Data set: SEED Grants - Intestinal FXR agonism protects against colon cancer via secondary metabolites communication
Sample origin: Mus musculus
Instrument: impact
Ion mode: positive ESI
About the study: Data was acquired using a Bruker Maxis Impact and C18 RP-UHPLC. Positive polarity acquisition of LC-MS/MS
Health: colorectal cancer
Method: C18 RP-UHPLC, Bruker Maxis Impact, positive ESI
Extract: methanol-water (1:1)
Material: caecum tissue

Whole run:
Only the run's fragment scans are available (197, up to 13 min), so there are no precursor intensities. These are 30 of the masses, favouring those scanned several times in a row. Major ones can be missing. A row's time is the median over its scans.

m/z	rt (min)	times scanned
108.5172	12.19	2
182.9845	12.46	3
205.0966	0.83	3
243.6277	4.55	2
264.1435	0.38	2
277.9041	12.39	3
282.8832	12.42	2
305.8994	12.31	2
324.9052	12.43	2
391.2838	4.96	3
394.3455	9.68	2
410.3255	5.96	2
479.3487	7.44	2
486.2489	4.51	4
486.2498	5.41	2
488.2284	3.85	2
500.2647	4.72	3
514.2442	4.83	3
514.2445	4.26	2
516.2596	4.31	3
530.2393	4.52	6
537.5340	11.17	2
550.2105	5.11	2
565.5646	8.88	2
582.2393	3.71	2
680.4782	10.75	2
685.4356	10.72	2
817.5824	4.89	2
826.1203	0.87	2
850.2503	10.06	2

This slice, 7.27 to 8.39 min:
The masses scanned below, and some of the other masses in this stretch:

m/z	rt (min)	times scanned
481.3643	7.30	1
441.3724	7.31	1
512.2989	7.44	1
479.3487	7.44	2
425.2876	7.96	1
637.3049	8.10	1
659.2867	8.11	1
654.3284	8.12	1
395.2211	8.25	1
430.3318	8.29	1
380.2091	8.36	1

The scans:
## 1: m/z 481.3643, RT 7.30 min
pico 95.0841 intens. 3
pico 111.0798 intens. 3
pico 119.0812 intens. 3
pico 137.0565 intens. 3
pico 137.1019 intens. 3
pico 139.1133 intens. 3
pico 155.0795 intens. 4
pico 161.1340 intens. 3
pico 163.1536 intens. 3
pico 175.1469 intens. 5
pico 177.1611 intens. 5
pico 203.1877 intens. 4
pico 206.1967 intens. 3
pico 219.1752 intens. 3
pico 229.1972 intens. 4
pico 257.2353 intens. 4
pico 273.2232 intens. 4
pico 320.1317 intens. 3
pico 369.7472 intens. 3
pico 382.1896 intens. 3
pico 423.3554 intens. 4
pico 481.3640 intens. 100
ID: Ion formula C30H50NaO3+; adduct and structure open. This scan alone may not settle the call.

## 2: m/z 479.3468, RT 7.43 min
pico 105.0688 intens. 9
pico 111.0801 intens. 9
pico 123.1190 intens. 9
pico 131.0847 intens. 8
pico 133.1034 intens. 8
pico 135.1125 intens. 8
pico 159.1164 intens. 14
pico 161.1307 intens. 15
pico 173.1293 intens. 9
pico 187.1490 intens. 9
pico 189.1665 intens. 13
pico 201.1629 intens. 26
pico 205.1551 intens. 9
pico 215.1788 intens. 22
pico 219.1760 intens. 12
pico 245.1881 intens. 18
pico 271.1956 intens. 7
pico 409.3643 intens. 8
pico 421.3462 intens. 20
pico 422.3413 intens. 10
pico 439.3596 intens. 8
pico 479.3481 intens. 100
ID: Best ion formula, uncertain: C30H48NaO3+. This scan alone may not settle the call.

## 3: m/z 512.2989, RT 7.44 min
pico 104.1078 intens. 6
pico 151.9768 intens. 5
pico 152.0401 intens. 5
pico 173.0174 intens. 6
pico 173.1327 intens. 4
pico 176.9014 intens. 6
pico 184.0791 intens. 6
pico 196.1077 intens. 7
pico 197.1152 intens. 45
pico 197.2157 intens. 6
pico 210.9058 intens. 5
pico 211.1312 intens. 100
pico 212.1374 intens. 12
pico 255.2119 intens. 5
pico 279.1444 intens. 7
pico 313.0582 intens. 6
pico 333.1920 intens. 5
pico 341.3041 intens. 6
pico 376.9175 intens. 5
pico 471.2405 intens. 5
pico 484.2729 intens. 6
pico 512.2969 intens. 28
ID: Best ion formula, uncertain: C33H39N2O3+. What was isolated is the M+1 isotope of that ion. Estimated probability 0.58.

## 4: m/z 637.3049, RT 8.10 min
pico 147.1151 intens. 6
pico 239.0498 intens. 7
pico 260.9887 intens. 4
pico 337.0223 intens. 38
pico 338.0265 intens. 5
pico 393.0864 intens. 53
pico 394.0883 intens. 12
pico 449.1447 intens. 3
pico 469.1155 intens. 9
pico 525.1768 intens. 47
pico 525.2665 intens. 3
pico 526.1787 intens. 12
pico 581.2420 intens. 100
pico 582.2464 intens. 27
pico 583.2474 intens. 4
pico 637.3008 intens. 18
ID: Best ion formula, uncertain: C33H51O8P2+. Estimated probability 0.58.
Candidates for C33H50O8P2 [M+H]+, with the chance of each:
CC(C)(C)c1ccc(OP2(=O)OCC3(CO2)COP(=O)(Oc2ccc(C(C)(C)C)cc2C(C)(C)C)OC3)c(C(C)(C)C)c1, p=47%
not listed, p=53%
Annotated peaks:
m/z 337.0223 C11H15O8P2+
m/z 393.0864 C15H23O8P2+
m/z 469.1155 C21H27O8P2+
m/z 525.1768 C25H35O8P2+
m/z 581.2420 C29H43O8P2+ loss of C4H8
m/z 637.3008 precursor

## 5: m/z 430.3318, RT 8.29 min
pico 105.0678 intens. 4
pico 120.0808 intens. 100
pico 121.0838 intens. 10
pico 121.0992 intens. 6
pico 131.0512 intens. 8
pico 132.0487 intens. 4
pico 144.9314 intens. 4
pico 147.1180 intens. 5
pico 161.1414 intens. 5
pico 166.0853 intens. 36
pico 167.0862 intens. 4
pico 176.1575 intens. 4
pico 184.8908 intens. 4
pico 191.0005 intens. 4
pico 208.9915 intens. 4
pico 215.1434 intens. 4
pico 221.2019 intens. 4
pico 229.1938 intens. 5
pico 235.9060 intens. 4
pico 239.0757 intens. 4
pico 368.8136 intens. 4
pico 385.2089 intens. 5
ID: Ion formula C27H44NO3+; adduct and structure open. This scan alone may not settle the call. Estimated probability 0.96.
Annotated peaks:
m/z 120.0808 C8H10N+
m/z 166.0853 C9H12NO2+
m/z 215.1434 C15H19O+
m/z 229.1938 C17H25+

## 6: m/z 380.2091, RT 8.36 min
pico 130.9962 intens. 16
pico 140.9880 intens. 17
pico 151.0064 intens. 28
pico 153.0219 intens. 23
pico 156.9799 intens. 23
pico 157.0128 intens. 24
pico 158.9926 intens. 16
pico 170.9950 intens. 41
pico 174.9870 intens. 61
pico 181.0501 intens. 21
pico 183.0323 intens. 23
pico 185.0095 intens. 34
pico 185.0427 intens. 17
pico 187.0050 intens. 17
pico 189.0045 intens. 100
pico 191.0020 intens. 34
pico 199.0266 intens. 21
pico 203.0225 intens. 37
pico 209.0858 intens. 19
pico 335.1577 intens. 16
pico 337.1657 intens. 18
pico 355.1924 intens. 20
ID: Reads as metal adduct ion. Estimated probability 0.60.

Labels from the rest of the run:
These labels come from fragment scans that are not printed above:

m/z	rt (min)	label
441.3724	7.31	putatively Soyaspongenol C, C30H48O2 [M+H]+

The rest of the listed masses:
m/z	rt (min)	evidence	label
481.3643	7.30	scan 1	probably C30H50NaO3+
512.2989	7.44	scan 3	perhaps an isotope peak of C33H39N2O3+
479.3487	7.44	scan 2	tentatively C30H48NaO3+
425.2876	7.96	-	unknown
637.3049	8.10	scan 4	tentatively C33H51O8P2+
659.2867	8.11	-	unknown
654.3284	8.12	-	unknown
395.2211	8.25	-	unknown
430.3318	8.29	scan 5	probably C27H44NO3+
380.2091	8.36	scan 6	probably a metal adduct ion